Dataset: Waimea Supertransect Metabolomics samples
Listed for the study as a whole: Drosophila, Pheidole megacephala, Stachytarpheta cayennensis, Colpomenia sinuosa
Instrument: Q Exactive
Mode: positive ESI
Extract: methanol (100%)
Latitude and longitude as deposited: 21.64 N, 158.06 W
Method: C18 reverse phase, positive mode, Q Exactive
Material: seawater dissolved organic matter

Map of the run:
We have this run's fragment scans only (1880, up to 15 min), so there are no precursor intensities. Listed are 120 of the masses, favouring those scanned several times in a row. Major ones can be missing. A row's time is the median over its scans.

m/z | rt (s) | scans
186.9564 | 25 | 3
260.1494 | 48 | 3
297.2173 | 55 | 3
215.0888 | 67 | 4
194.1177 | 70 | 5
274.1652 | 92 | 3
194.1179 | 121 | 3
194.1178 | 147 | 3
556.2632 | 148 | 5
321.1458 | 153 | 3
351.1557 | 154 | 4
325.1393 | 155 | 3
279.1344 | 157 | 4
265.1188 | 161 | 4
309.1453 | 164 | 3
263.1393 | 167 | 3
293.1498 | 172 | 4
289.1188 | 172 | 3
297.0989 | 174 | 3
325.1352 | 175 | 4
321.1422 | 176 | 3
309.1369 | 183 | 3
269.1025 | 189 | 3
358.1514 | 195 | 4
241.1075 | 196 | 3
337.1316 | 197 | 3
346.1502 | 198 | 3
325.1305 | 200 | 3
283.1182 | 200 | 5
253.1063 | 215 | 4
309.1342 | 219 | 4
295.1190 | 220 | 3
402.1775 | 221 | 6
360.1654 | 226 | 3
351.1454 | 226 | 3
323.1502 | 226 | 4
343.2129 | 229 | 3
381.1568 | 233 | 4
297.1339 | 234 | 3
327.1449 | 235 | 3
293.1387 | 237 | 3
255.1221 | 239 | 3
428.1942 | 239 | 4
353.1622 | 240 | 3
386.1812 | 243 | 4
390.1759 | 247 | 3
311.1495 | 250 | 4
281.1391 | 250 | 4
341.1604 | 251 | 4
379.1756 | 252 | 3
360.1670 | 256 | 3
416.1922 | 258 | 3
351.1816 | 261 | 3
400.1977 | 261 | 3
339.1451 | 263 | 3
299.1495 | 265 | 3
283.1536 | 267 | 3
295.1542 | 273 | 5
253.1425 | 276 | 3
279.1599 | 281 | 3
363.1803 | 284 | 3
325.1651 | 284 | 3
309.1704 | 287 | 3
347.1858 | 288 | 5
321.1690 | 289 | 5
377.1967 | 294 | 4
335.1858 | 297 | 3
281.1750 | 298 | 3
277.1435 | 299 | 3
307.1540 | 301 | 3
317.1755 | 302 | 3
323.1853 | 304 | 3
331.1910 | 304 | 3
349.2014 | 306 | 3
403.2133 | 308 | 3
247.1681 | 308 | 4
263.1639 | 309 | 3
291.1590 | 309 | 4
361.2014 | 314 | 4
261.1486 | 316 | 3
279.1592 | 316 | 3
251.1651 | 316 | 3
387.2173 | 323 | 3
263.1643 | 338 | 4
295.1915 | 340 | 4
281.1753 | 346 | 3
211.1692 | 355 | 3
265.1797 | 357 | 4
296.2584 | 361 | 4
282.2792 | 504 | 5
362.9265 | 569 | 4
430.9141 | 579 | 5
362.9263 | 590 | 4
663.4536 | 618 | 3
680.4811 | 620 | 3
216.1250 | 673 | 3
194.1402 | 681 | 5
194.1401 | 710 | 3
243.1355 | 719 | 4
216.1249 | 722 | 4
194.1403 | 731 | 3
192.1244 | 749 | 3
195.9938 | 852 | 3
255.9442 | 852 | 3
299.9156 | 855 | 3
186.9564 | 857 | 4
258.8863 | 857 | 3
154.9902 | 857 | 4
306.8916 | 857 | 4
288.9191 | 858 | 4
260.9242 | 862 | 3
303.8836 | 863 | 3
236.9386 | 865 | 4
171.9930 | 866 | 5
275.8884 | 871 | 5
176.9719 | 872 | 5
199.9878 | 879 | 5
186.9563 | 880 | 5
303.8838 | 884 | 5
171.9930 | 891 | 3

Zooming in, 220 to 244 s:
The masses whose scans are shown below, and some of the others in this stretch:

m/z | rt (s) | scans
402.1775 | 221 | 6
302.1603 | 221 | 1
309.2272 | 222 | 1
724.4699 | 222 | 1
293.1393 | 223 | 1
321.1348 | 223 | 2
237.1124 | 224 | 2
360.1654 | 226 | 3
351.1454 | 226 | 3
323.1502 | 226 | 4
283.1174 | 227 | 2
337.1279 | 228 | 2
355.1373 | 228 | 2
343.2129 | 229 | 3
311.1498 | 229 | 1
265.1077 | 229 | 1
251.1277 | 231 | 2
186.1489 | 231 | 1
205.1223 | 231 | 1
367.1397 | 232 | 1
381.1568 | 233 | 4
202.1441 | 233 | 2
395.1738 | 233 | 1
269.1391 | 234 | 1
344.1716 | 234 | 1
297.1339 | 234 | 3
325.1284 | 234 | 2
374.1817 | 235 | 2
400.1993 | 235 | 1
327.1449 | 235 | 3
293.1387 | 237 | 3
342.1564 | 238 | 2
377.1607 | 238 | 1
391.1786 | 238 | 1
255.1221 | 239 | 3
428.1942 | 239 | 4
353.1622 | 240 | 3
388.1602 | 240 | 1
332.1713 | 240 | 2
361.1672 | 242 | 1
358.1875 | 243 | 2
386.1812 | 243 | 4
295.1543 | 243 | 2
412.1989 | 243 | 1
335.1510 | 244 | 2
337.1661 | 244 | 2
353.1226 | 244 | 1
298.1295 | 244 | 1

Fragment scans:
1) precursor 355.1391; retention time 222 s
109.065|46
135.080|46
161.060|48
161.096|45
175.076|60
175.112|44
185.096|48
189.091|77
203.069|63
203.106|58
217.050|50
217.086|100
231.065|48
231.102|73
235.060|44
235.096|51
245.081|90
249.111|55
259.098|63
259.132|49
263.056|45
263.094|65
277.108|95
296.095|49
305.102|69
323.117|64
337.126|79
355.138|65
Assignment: Likely formula C17H22O8 ([M+H]+, ion C17H23O8+). Confidence 0.75.
Annotated peaks: m/z 109.065 C7H9O+; m/z 135.080 C9H11O+; m/z 161.060 C10H9O2+ (loss of C7H14O6); m/z 161.096 C11H13O+ (loss of C6H10O7); m/z 175.076 C11H11O2+ (loss of C6H12O6); m/z 175.112 C12H15O+ (loss of C5H8O7); m/z 185.096 C13H13O+ (loss of C4H10O7); m/z 189.091 C12H13O2+ (loss of C5H10O6); m/z 203.106 C13H15O2+ (loss of C4H8O6); m/z 217.086 C13H13O3+ (loss of C4H10O5); m/z 231.102 C14H15O3+ (loss of C3H8O5); m/z 235.060 C12H11O5+ (loss of C5H12O3); m/z 235.096 C13H15O4+ (loss of C4H8O4); m/z 245.081 C14H13O4+; m/z 259.098 C15H15O4+; m/z 259.132 C16H19O3+ (loss of CH4O5); m/z 277.108 C15H17O5+ (loss of C2H6O3); m/z 305.102 C16H17O6+; m/z 355.138 C17H23O8+ precursor

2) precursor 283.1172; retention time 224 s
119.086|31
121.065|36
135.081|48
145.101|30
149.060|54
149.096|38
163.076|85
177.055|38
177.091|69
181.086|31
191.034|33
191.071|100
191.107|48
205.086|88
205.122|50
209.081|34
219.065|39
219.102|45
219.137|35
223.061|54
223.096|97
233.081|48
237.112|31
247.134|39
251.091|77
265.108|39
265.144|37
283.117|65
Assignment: Composition C14H19O6+; not identified further. Confidence 1.00.
Annotated peaks: m/z 119.086 C9H11+ (loss of C5H8O6); m/z 121.065 C8H9O+ (loss of C6H10O5); m/z 135.081 C9H11O+ (loss of C5H8O5); m/z 145.101 C11H13+ (loss of C3H6O6); m/z 149.060 C9H9O2+ (loss of C5H10O4); m/z 149.096 C10H13O+ (loss of C4H6O5); m/z 163.076 C10H11O2+ (loss of C4H8O4); m/z 177.055 C10H9O3+ (loss of C4H10O3); m/z 177.091 C11H13O2+ (loss of C3H6O4); m/z 181.086 C10H13O3+ (loss of C4H6O3); m/z 191.071 C11H11O3+ (loss of C3H8O3); m/z 191.107 C12H15O2+ (loss of C2H4O4); m/z 205.086 C12H13O3+ (loss of C2H6O3); m/z 205.122 C13H17O2+ (loss of CH2O4); m/z 209.081 C11H13O4+ (loss of C3H6O2); m/z 219.065 C12H11O4+; m/z 219.102 C13H15O3+ (loss of CH2O2 + H2O); m/z 223.061 C11H11O5+ (loss of C3H8O); m/z 223.096 C12H15O4+ (loss of C2H4O2); m/z 233.081 C13H13O4+; m/z 237.112 C13H17O4+ (loss of CH2O2); m/z 251.091 C13H15O5+ (loss of CH4O); m/z 265.108 C14H17O5+ (loss of H2O); m/z 283.117 C14H19O6+ precursor

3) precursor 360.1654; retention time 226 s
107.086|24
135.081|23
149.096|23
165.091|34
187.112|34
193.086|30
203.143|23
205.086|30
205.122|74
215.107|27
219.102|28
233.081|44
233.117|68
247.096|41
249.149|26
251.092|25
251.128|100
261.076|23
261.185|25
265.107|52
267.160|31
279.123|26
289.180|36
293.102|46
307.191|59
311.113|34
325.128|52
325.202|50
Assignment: Likely formula C16H22O8 ([M+NH4]+, ion C16H26NO8+). Confidence 0.97.
Annotated peaks: m/z 107.086 C8H11+; m/z 135.081 C9H11O+; m/z 149.096 C10H13O+; m/z 165.091 C10H13O2+ (loss of C6H13NO6); m/z 187.112 C13H15O+; m/z 193.086 C11H13O3+ (loss of C5H13NO5); m/z 203.143 C14H19O+ (loss of C2H7NO7); m/z 205.122 C13H17O2+ (loss of C3H9NO6); m/z 215.107 C14H15O2+; m/z 219.102 C13H15O3+; m/z 233.081 C13H13O4+; m/z 233.117 C14H17O3+; m/z 247.096 C14H15O4+; m/z 249.149 C15H21O3+ (loss of CH5NO5); m/z 251.092 C13H15O5+; m/z 251.128 C14H19O4+ (loss of C2H7NO4); m/z 261.076 C14H13O5+; m/z 265.107 C14H17O5+; m/z 267.160 C15H23O4+ (loss of CH3NO4); m/z 279.123 C15H19O5+; m/z 293.102 C15H17O6+; m/z 311.113 C15H19O7+; m/z 325.128 C16H21O7+ (loss of H2O + NH3)

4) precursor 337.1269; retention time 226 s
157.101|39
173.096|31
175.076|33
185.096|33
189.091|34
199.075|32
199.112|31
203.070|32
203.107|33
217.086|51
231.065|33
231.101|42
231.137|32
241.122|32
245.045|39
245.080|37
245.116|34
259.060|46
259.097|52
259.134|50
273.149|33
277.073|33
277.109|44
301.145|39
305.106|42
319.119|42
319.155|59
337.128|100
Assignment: Elutes with scan 1, and together they fit one molecule, C17H22O8, as [M+H]+ there and [M+H-H2O]+ here. So this ion is probably C17H21O7+.
Annotated peaks: m/z 157.101 C12H13+ (loss of C5H8O7); m/z 173.096 C12H13O+ (loss of C5H8O6); m/z 175.076 C11H11O2+ (loss of C6H10O5); m/z 185.096 C13H13O+ (loss of C4H8O6); m/z 189.091 C12H13O2+ (loss of C5H8O5); m/z 199.075 C13H11O2+ (loss of C4H10O5); m/z 199.112 C14H15O+ (loss of C3H6O6); m/z 203.070 C12H11O3+ (loss of C5H10O4); m/z 203.107 C13H15O2+ (loss of C4H6O5); m/z 217.086 C13H13O3+ (loss of C4H8O4); m/z 231.065 C13H11O4+ (loss of C4H10O3); m/z 241.122 C16H17O2+ (loss of CH4O5); m/z 259.060 C14H11O5+; m/z 259.097 C15H15O4+ (loss of C2H6O3); m/z 259.134 C16H19O3+ (loss of CH2O4); m/z 277.073 C14H13O6+ (loss of C3H8O); m/z 277.109 C15H17O5+ (loss of C2H4O2); m/z 319.119 C17H19O6+ (loss of H2O); m/z 337.128 C17H21O7+ precursor

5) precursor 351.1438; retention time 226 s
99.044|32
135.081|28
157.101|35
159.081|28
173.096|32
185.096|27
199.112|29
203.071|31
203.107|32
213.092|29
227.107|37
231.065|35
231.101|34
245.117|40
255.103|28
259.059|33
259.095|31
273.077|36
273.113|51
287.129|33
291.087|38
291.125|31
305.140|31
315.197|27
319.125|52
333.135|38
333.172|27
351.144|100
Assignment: Likely formula C18H22O7 ([M+H]+, ion C18H23O7+). This scan alone may not settle the call. Confidence 0.75.
Annotated peaks: m/z 99.044 C5H7O2+; m/z 135.081 C9H11O+; m/z 157.101 C12H13+ (loss of C6H10O7); m/z 159.081 C11H11O+ (loss of C7H12O6); m/z 173.096 C12H13O+ (loss of C6H10O6); m/z 185.096 C13H13O+ (loss of C5H10O6); m/z 199.112 C14H15O+ (loss of C4H8O6); m/z 203.071 C12H11O3+ (loss of C6H12O4); m/z 203.107 C13H15O2+ (loss of C5H8O5); m/z 213.092 C14H13O2+ (loss of C4H10O5); m/z 227.107 C15H15O2+ (loss of C3H8O5); m/z 231.065 C13H11O4+ (loss of C5H12O3); m/z 231.101 C14H15O3+ (loss of C4H8O4); m/z 245.117 C15H17O3+ (loss of C3H6O4); m/z 255.103 C16H15O3+; m/z 273.077 C15H13O5+; m/z 273.113 C16H17O4+ (loss of C2H6O3); m/z 287.129 C17H19O4+ (loss of CH2O2 + H2O); m/z 291.087 C15H15O6+ (loss of C3H8O); m/z 291.125 C16H19O5+ (loss of C2H4O2); m/z 305.140 C17H21O5+ (loss of CH2O2); m/z 333.135 C18H21O6+ (loss of H2O); m/z 351.144 C18H23O7+ precursor

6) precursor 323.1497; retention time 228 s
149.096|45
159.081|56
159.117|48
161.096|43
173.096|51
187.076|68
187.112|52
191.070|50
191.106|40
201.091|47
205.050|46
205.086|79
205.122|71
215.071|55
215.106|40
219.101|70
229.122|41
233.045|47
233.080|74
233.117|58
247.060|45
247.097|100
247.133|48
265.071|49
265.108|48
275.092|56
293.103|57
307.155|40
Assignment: Tentative composition C17H23O6+. Confidence 0.66.
Annotated peaks: m/z 149.096 C10H13O+ (loss of C7H10O5); m/z 159.081 C11H11O+ (loss of C6H12O5); m/z 159.117 C12H15+ (loss of C5H8O6); m/z 161.096 C11H13O+ (loss of C6H10O5); m/z 173.096 C12H13O+ (loss of C5H10O5); m/z 187.076 C12H11O2+ (loss of C5H12O4); m/z 187.112 C13H15O+ (loss of C4H8O5); m/z 191.070 C11H11O3+ (loss of C6H12O3); m/z 191.106 C12H15O2+ (loss of C5H8O4); m/z 201.091 C13H13O2+ (loss of C4H10O4); m/z 205.050 C11H9O4+ (loss of C6H14O2); m/z 205.086 C12H13O3+ (loss of C5H10O3); m/z 205.122 C13H17O2+ (loss of C4H6O4); m/z 215.106 C14H15O2+ (loss of C3H8O4); m/z 219.101 C13H15O3+ (loss of C4H8O3); m/z 229.122 C15H17O2+ (loss of C2H6O4); m/z 233.080 C13H13O4+ (loss of C4H10O2); m/z 233.117 C14H17O3+ (loss of C3H6O3); m/z 247.097 C14H15O4+ (loss of C3H8O2); m/z 247.133 C15H19O3+ (loss of C2H4O3); m/z 265.071 C13H13O6+ (loss of C4H10); m/z 265.108 C14H17O5+ (loss of C3H6O); m/z 275.092 C15H15O5+; m/z 293.103 C15H17O6+ (loss of C2H6)

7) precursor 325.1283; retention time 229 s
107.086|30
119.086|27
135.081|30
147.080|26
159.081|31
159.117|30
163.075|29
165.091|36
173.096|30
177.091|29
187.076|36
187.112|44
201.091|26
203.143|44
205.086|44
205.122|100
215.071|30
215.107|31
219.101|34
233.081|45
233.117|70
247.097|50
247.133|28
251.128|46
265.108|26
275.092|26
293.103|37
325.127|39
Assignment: Tentative composition C16H21O7+. This scan alone may not settle the call. Confidence 0.82.
Annotated peaks: m/z 107.086 C8H11+; m/z 119.086 C9H11+; m/z 135.081 C9H11O+ (loss of C7H10O6); m/z 147.080 C10H11O+ (loss of C6H10O6); m/z 159.081 C11H11O+ (loss of C5H10O6); m/z 159.117 C12H15+ (loss of C4H6O7); m/z 163.075 C10H11O2+ (loss of C6H10O5); m/z 165.091 C10H13O2+ (loss of C6H8O5); m/z 173.096 C12H13O+ (loss of C4H8O6); m/z 177.091 C11H13O2+ (loss of C5H8O5); m/z 187.076 C12H11O2+ (loss of C4H10O5); m/z 187.112 C13H15O+ (loss of C3H6O6); m/z 201.091 C13H13O2+ (loss of C3H8O5); m/z 203.143 C14H19O+ (loss of C2H2O6); m/z 205.086 C12H13O3+ (loss of C4H8O4); m/z 205.122 C13H17O2+ (loss of C3H4O5); m/z 215.071 C13H11O3+; m/z 215.107 C14H15O2+ (loss of C2H6O5); m/z 219.101 C13H15O3+ (loss of C3H6O4); m/z 233.081 C13H13O4+ (loss of C3H8O3); m/z 233.117 C14H17O3+ (loss of C2H4O4); m/z 247.097 C14H15O4+ (loss of C2H6O3); m/z 247.133 C15H19O3+ (loss of CH2O4); m/z 251.128 C14H19O4+ (loss of C2H2O3); m/z 265.108 C14H17O5+ (loss of C2H4O2); m/z 275.092 C15H15O5+; m/z 293.103 C15H17O6+ (loss of CH4O); m/z 325.127 C16H21O7+ precursor

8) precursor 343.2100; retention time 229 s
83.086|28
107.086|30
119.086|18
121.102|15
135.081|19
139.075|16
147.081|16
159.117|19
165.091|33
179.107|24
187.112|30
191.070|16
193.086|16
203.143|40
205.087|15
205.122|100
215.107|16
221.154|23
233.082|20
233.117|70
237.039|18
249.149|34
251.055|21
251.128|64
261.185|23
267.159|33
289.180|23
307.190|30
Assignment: Tentative composition C18H31O6+. Confidence 0.81.
Annotated peaks: m/z 83.086 C6H11+; m/z 107.086 C8H11+; m/z 119.086 C9H11+; m/z 121.102 C9H13+; m/z 135.081 C9H11O+; m/z 139.075 C8H11O2+; m/z 147.081 C10H11O+; m/z 159.117 C12H15+; m/z 165.091 C10H13O2+ (loss of C8H18O4); m/z 179.107 C11H15O2+ (loss of C7H16O4); m/z 187.112 C13H15O+; m/z 221.154 C14H21O2+ (loss of C4H10O4); m/z 249.149 C15H21O3+; m/z 261.185 C17H25O2+; m/z 267.159 C15H23O4+ (loss of C3H8O2); m/z 289.180 C18H25O3+ (loss of 3 H2O); m/z 307.190 C18H27O4+ (loss of 2 H2O)

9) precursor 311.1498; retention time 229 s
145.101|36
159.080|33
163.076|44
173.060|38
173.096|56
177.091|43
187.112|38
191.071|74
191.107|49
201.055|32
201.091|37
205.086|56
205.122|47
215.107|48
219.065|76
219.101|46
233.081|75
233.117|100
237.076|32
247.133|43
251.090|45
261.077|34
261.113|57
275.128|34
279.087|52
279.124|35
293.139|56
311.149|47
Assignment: Likely formula C16H22O6 ([M+H]+, ion C16H23O6+). Confidence 0.94.
Annotated peaks: m/z 145.101 C11H13+ (loss of C5H10O6); m/z 159.080 C11H11O+ (loss of C5H12O5); m/z 163.076 C10H11O2+ (loss of C6H12O4); m/z 173.096 C12H13O+ (loss of C4H10O5); m/z 177.091 C11H13O2+ (loss of C5H10O4); m/z 187.112 C13H15O+ (loss of C3H8O5); m/z 191.071 C11H11O3+ (loss of C5H12O3); m/z 191.107 C12H15O2+ (loss of C4H8O4); m/z 201.091 C13H13O2+; m/z 205.086 C12H13O3+ (loss of C4H10O3); m/z 205.122 C13H17O2+ (loss of C3H6O4); m/z 215.107 C14H15O2+; m/z 233.081 C13H13O4+; m/z 233.117 C14H17O3+ (loss of C2H6O3); m/z 237.076 C12H13O5+ (loss of C4H10O); m/z 247.133 C15H19O3+ (loss of CH2O2 + H2O); m/z 261.113 C15H17O4+; m/z 275.128 C16H19O4+ (loss of 2 H2O); m/z 279.124 C15H19O5+ (loss of CH4O); m/z 293.139 C16H21O5+ (loss of H2O); m/z 311.149 C16H23O6+ precursor

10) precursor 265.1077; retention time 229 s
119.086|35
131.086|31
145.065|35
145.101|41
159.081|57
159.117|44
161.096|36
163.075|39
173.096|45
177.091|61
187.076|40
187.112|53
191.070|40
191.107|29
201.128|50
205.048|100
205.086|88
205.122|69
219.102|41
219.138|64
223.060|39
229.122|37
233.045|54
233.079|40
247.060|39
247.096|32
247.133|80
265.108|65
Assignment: Probably not a sample metabolite as such: calcium adduct ion, CaC11H22O3Na+. Confidence 0.56.

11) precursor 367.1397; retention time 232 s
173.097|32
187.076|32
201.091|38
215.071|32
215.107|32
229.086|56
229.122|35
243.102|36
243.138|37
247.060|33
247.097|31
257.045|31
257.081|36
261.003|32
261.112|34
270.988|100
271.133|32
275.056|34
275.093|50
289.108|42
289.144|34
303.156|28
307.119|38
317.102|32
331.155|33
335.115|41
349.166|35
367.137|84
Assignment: Mass differences fit CH4O to 335.115, C2H4O2 to 307.119, C6H12O6 to 187.076.

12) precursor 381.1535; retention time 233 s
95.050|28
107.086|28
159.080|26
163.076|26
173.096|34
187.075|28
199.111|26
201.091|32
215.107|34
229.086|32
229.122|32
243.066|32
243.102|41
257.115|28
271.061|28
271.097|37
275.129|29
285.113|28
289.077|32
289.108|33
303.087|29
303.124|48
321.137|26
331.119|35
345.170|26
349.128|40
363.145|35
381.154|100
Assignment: Tentative composition C19H25O8+. Confidence 0.88.
Annotated peaks: m/z 95.050 C6H7O+; m/z 107.086 C8H11+; m/z 159.080 C11H11O+; m/z 163.076 C10H11O2+; m/z 173.096 C12H13O+; m/z 187.075 C12H11O2+ (loss of C7H14O6); m/z 199.111 C14H15O+ (loss of C5H10O7); m/z 201.091 C13H13O2+ (loss of C6H12O6); m/z 215.107 C14H15O2+ (loss of C5H10O6); m/z 229.086 C14H13O3+ (loss of C5H12O5); m/z 229.122 C15H17O2+ (loss of C4H8O6); m/z 243.102 C15H15O3+ (loss of C4H10O5); m/z 271.097 C16H15O4+; m/z 275.129 C16H19O4+ (loss of C3H6O4); m/z 285.113 C17H17O4+; m/z 289.108 C16H17O5+ (loss of C3H8O3); m/z 303.087 C16H15O6+; m/z 303.124 C17H19O5+ (loss of C2H6O3); m/z 321.137 C17H21O6+ (loss of C2H4O2); m/z 331.119 C18H19O6+; m/z 349.128 C18H21O7+ (loss of CH4O); m/z 363.145 C19H23O7+ (loss of H2O); m/z 381.154 C19H25O8+ precursor

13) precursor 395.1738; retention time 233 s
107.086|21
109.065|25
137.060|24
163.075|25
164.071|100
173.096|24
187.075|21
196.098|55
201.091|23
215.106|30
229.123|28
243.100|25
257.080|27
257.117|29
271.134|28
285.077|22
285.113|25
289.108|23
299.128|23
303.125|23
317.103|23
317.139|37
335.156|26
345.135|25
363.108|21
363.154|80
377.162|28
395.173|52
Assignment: Fragments with one fitting formula: 107.086 C8H11+.

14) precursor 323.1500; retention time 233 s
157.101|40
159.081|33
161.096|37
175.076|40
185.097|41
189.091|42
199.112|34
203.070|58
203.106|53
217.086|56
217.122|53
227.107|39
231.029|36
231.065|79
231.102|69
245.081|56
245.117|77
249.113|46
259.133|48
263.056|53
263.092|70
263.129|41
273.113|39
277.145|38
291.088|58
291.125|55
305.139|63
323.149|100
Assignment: Likely formula C17H22O6 ([M+H]+, ion C17H23O6+). Confidence 0.85.
Annotated peaks: m/z 157.101 C12H13+ (loss of C5H10O6); m/z 159.081 C11H11O+ (loss of C6H12O5); m/z 161.096 C11H13O+ (loss of C6H10O5); m/z 175.076 C11H11O2+ (loss of C6H12O4); m/z 185.097 C13H13O+ (loss of C4H10O5); m/z 189.091 C12H13O2+ (loss of C5H10O4); m/z 199.112 C14H15O+ (loss of C3H8O5); m/z 203.070 C12H11O3+ (loss of C5H12O3); m/z 203.106 C13H15O2+ (loss of C4H8O4); m/z 217.086 C13H13O3+ (loss of C4H10O3); m/z 217.122 C14H17O2+ (loss of C3H6O4); m/z 227.107 C15H15O2+; m/z 231.102 C14H15O3+ (loss of C3H8O3); m/z 245.081 C14H13O4+; m/z 245.117 C15H17O3+ (loss of C2H6O3); m/z 249.113 C14H17O4+ (loss of C3H6O2); m/z 259.133 C16H19O3+ (loss of CH2O2 + H2O); m/z 263.092 C14H15O5+ (loss of C3H8O); m/z 263.129 C15H19O4+ (loss of C2H4O2); m/z 273.113 C16H17O4+; m/z 277.145 C16H21O4+ (loss of CH2O2); m/z 291.125 C16H19O5+ (loss of CH4O); m/z 305.139 C17H21O5+ (loss of H2O); m/z 323.149 C17H23O6+ precursor

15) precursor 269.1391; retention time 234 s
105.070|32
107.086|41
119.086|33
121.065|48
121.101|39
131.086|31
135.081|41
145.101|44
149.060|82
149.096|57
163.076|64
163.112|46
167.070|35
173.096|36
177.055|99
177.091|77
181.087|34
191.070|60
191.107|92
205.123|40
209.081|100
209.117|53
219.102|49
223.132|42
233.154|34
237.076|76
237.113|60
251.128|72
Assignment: Likely formula C14H20O5 ([M+H]+, ion C14H21O5+). Confidence 0.87.
Annotated peaks: m/z 105.070 C8H9+ (loss of C6H12O5); m/z 107.086 C8H11+ (loss of C6H10O5); m/z 119.086 C9H11+ (loss of C5H10O5); m/z 121.065 C8H9O+ (loss of C6H12O4); m/z 121.101 C9H13+ (loss of C5H8O5); m/z 131.086 C10H11+ (loss of C4H10O5); m/z 135.081 C9H11O+ (loss of C5H10O4); m/z 145.101 C11H13+ (loss of C3H8O5); m/z 149.060 C9H9O2+ (loss of C5H12O3); m/z 149.096 C10H13O+ (loss of C4H8O4); m/z 163.076 C10H11O2+ (loss of C4H10O3); m/z 163.112 C11H15O+ (loss of C3H6O4); m/z 167.070 C9H11O3+ (loss of C5H10O2); m/z 173.096 C12H13O+; m/z 177.091 C11H13O2+ (loss of C3H8O3); m/z 181.087 C10H13O3+ (loss of C4H8O2); m/z 191.070 C11H11O3+; m/z 191.107 C12H15O2+ (loss of C2H6O3); m/z 205.123 C13H17O2+ (loss of CH2O2 + H2O); m/z 209.081 C11H13O4+ (loss of C3H8O); m/z 219.102 C13H15O3+; m/z 223.132 C13H19O3+ (loss of CH2O2); m/z 237.113 C13H17O4+ (loss of CH4O); m/z 251.128 C14H19O4+ (loss of H2O)

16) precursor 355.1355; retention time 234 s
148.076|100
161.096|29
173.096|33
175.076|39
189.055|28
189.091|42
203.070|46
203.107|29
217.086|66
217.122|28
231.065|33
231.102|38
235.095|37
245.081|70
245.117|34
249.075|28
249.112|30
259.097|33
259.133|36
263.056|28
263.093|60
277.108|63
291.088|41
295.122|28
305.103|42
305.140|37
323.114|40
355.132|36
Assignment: Unassigned.

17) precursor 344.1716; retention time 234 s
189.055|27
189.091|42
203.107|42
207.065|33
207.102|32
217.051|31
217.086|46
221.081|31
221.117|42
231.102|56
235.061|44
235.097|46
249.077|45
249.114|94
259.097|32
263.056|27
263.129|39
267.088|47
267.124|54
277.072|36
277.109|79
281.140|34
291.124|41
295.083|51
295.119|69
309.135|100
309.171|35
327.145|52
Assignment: Probably not a sample metabolite as such: calcium adduct ion, CaC13H31NO5Na+. Confidence 0.66.

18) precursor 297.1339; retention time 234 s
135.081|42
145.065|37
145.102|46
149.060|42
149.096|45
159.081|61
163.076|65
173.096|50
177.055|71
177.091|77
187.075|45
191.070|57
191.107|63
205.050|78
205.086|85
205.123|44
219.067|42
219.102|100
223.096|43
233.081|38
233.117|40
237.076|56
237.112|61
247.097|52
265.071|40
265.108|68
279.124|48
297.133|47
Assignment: Composition C15H21O6+; not identified further. Confidence 0.99.
Annotated peaks: m/z 135.081 C9H11O+ (loss of C6H10O5); m/z 145.065 C10H9O+ (loss of C5H12O5); m/z 145.102 C11H13+ (loss of C4H8O6); m/z 149.060 C9H9O2+ (loss of C6H12O4); m/z 149.096 C10H13O+ (loss of C5H8O5); m/z 159.081 C11H11O+ (loss of C4H10O5); m/z 163.076 C10H11O2+ (loss of C5H10O4); m/z 173.096 C12H13O+ (loss of C3H8O5); m/z 177.055 C10H9O3+ (loss of C5H12O3); m/z 177.091 C11H13O2+ (loss of C4H8O4); m/z 187.075 C12H11O2+; m/z 191.070 C11H11O3+ (loss of C4H10O3); m/z 191.107 C12H15O2+ (loss of C3H6O4); m/z 205.086 C12H13O3+ (loss of C3H8O3); m/z 205.123 C13H17O2+ (loss of C2H4O4); m/z 219.067 C12H11O4+; m/z 219.102 C13H15O3+ (loss of C2H6O3); m/z 233.081 C13H13O4+; m/z 233.117 C14H17O3+ (loss of CH2O2 + H2O); m/z 237.076 C12H13O5+ (loss of C3H8O); m/z 247.097 C14H15O4+; m/z 265.108 C14H17O5+ (loss of CH4O); m/z 279.124 C15H19O5+ (loss of H2O); m/z 297.133 C15H21O6+ precursor

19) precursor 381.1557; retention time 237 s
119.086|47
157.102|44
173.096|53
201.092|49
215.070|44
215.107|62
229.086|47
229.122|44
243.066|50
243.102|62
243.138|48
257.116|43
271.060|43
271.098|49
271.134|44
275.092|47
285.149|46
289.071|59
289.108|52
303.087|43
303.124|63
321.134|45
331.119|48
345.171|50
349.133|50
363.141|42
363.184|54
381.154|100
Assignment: Tentative composition C19H25O8+. Confidence 0.77.
Annotated peaks: m/z 119.086 C9H11+; m/z 157.102 C12H13+; m/z 173.096 C12H13O+; m/z 201.092 C13H13O2+ (loss of C6H12O6); m/z 215.070 C13H11O3+ (loss of C6H14O5); m/z 215.107 C14H15O2+ (loss of C5H10O6); m/z 229.086 C14H13O3+ (loss of C5H12O5); m/z 229.122 C15H17O2+ (loss of C4H8O6); m/z 243.102 C15H15O3+ (loss of C4H10O5); m/z 243.138 C16H19O2+ (loss of C3H6O6); m/z 271.098 C16H15O4+; m/z 271.134 C17H19O3+ (loss of C2H6O5); m/z 275.092 C15H15O5+ (loss of C4H10O3); m/z 285.149 C18H21O3+ (loss of CH4O5); m/z 289.108 C16H17O5+ (loss of C3H8O3); m/z 303.087 C16H15O6+; m/z 303.124 C17H19O5+ (loss of C2H6O3); m/z 321.134 C17H21O6+ (loss of C2H4O2); m/z 331.119 C18H19O6+; m/z 381.154 C19H25O8+ precursor

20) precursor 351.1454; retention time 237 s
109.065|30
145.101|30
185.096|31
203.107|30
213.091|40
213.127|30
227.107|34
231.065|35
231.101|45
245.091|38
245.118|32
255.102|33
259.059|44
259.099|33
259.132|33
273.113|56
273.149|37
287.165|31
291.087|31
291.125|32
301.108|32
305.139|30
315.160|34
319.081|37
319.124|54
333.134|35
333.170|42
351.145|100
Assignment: Tentative composition C18H23O7+. Confidence 0.65.
Annotated peaks: m/z 109.065 C7H9O+; m/z 145.101 C11H13+; m/z 185.096 C13H13O+ (loss of C5H10O6); m/z 203.107 C13H15O2+ (loss of C5H8O5); m/z 213.091 C14H13O2+ (loss of C4H10O5); m/z 213.127 C15H17O+ (loss of C3H6O6); m/z 227.107 C15H15O2+ (loss of C3H8O5); m/z 231.065 C13H11O4+ (loss of C5H12O3); m/z 231.101 C14H15O3+ (loss of C4H8O4); m/z 245.118 C15H17O3+ (loss of C3H6O4); m/z 255.102 C16H15O3+; m/z 259.099 C15H15O4+ (loss of C3H8O3); m/z 273.113 C16H17O4+ (loss of C2H6O3); m/z 273.149 C17H21O3+ (loss of CH2O4); m/z 291.087 C15H15O6+ (loss of C3H8O); m/z 291.125 C16H19O5+ (loss of C2H4O2); m/z 301.108 C17H17O5+; m/z 305.139 C17H21O5+ (loss of CH2O2); m/z 333.134 C18H21O6+ (loss of H2O); m/z 351.145 C18H23O7+ precursor

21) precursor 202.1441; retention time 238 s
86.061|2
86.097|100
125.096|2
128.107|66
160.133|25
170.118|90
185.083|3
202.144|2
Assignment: Likely formula C10H19NO3 ([M+H]+, ion C10H20NO3+). Confidence 0.99.
Annotated peaks: m/z 86.097 C5H12N+ (loss of C5H8O3); m/z 128.107 C7H14NO+ (loss of C3H6O2); m/z 160.133 C8H18NO2+ (loss of C2H2O); m/z 170.118 C9H16NO2+ (loss of CH4O); m/z 202.144 C10H20NO3+ precursor

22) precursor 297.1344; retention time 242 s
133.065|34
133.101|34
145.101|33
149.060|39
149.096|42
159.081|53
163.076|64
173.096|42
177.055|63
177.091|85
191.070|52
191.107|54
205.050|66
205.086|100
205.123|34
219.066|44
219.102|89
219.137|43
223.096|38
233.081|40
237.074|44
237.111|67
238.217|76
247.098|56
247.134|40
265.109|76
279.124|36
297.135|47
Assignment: Likely formula C15H20O6 ([M+H]+, ion C15H21O6+). Confidence 0.79.
Annotated peaks: m/z 133.065 C9H9O+ (loss of C6H12O5); m/z 133.101 C10H13+ (loss of C5H8O6); m/z 145.101 C11H13+ (loss of C4H8O6); m/z 149.060 C9H9O2+ (loss of C6H12O4); m/z 149.096 C10H13O+ (loss of C5H8O5); m/z 159.081 C11H11O+ (loss of C4H10O5); m/z 163.076 C10H11O2+ (loss of C5H10O4); m/z 173.096 C12H13O+ (loss of C3H8O5); m/z 177.055 C10H9O3+ (loss of C5H12O3); m/z 177.091 C11H13O2+ (loss of C4H8O4); m/z 191.070 C11H11O3+ (loss of C4H10O3); m/z 191.107 C12H15O2+ (loss of C3H6O4); m/z 205.086 C12H13O3+ (loss of C3H8O3); m/z 205.123 C13H17O2+ (loss of C2H4O4); m/z 219.066 C12H11O4+; m/z 219.102 C13H15O3+ (loss of C2H6O3); m/z 223.096 C12H15O4+ (loss of C3H6O2); m/z 233.081 C13H13O4+; m/z 247.098 C14H15O4+; m/z 265.109 C14H17O5+ (loss of CH4O); m/z 279.124 C15H19O5+ (loss of H2O); m/z 297.135 C15H21O6+ precursor

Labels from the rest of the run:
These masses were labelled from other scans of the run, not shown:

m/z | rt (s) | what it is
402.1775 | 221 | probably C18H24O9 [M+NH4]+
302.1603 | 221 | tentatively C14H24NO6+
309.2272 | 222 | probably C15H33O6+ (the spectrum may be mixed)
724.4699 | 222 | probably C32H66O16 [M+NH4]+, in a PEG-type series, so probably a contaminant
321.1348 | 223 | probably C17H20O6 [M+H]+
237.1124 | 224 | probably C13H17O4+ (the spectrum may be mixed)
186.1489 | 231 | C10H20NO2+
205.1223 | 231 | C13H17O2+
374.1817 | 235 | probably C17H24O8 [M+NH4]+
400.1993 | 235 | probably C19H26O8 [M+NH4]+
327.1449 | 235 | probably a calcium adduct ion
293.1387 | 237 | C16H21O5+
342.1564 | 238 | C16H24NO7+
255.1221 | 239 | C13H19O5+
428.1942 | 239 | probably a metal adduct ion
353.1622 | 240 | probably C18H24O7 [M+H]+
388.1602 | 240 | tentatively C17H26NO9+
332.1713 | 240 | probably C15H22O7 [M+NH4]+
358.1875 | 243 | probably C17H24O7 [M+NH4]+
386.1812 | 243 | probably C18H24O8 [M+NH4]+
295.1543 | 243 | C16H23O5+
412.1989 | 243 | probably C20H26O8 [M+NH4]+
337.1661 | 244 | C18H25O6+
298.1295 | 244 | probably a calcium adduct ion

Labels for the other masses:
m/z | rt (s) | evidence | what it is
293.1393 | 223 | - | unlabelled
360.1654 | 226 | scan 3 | probably C16H22O8 [M+NH4]+
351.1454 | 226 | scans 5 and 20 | probably C18H22O7 [M+H]+
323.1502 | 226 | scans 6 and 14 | probably C17H22O6 [M+H]+
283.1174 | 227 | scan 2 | C14H19O6+
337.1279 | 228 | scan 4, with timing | probably [M+H-H2O]+ of the molecule that gives 355.1373 (C17H22O8)
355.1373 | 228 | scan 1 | probably C17H22O8 [M+H]+
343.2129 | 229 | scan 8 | tentatively C18H31O6+
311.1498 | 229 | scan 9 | probably C16H22O6 [M+H]+
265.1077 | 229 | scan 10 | probably a calcium adduct ion
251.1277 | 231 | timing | probably [M+H-H2O]+ of the molecule that gives 269.1391 (C14H20O5)
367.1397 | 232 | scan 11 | unlabelled
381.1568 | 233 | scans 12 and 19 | tentatively C19H25O8+
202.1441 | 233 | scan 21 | probably C10H19NO3 [M+H]+
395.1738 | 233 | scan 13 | unlabelled
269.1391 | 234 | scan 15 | probably C14H20O5 [M+H]+
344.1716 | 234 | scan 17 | probably a calcium adduct ion
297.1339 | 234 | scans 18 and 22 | probably C15H20O6 [M+H]+
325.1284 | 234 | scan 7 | tentatively C16H21O7+
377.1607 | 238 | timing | probably [M+H-H2O]+ of the molecule that gives 412.1989 (C20H26O8)
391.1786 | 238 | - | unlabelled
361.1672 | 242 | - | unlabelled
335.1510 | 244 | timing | probably [M+H-H2O]+ of the molecule that gives 353.1622 (C18H24O7)
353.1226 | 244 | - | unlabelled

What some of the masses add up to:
- At 228 s, 2 masses probably come from one molecule, C17H22O8: 355.1373 [M+H]+ and 337.1279 [M+H-H2O]+.
- At 234 s, 2 masses probably come from one molecule, C14H20O5: 269.1391 [M+H]+ and 251.1277 [M+H-H2O]+.
- At 240 s, 2 masses probably come from one molecule, C18H24O7: 353.1622 [M+H]+ and 335.1510 [M+H-H2O]+.
- At 243 s, 2 masses probably come from one molecule, C20H26O8: 412.1989 [M+NH4]+ and 377.1607 [M+H-H2O]+.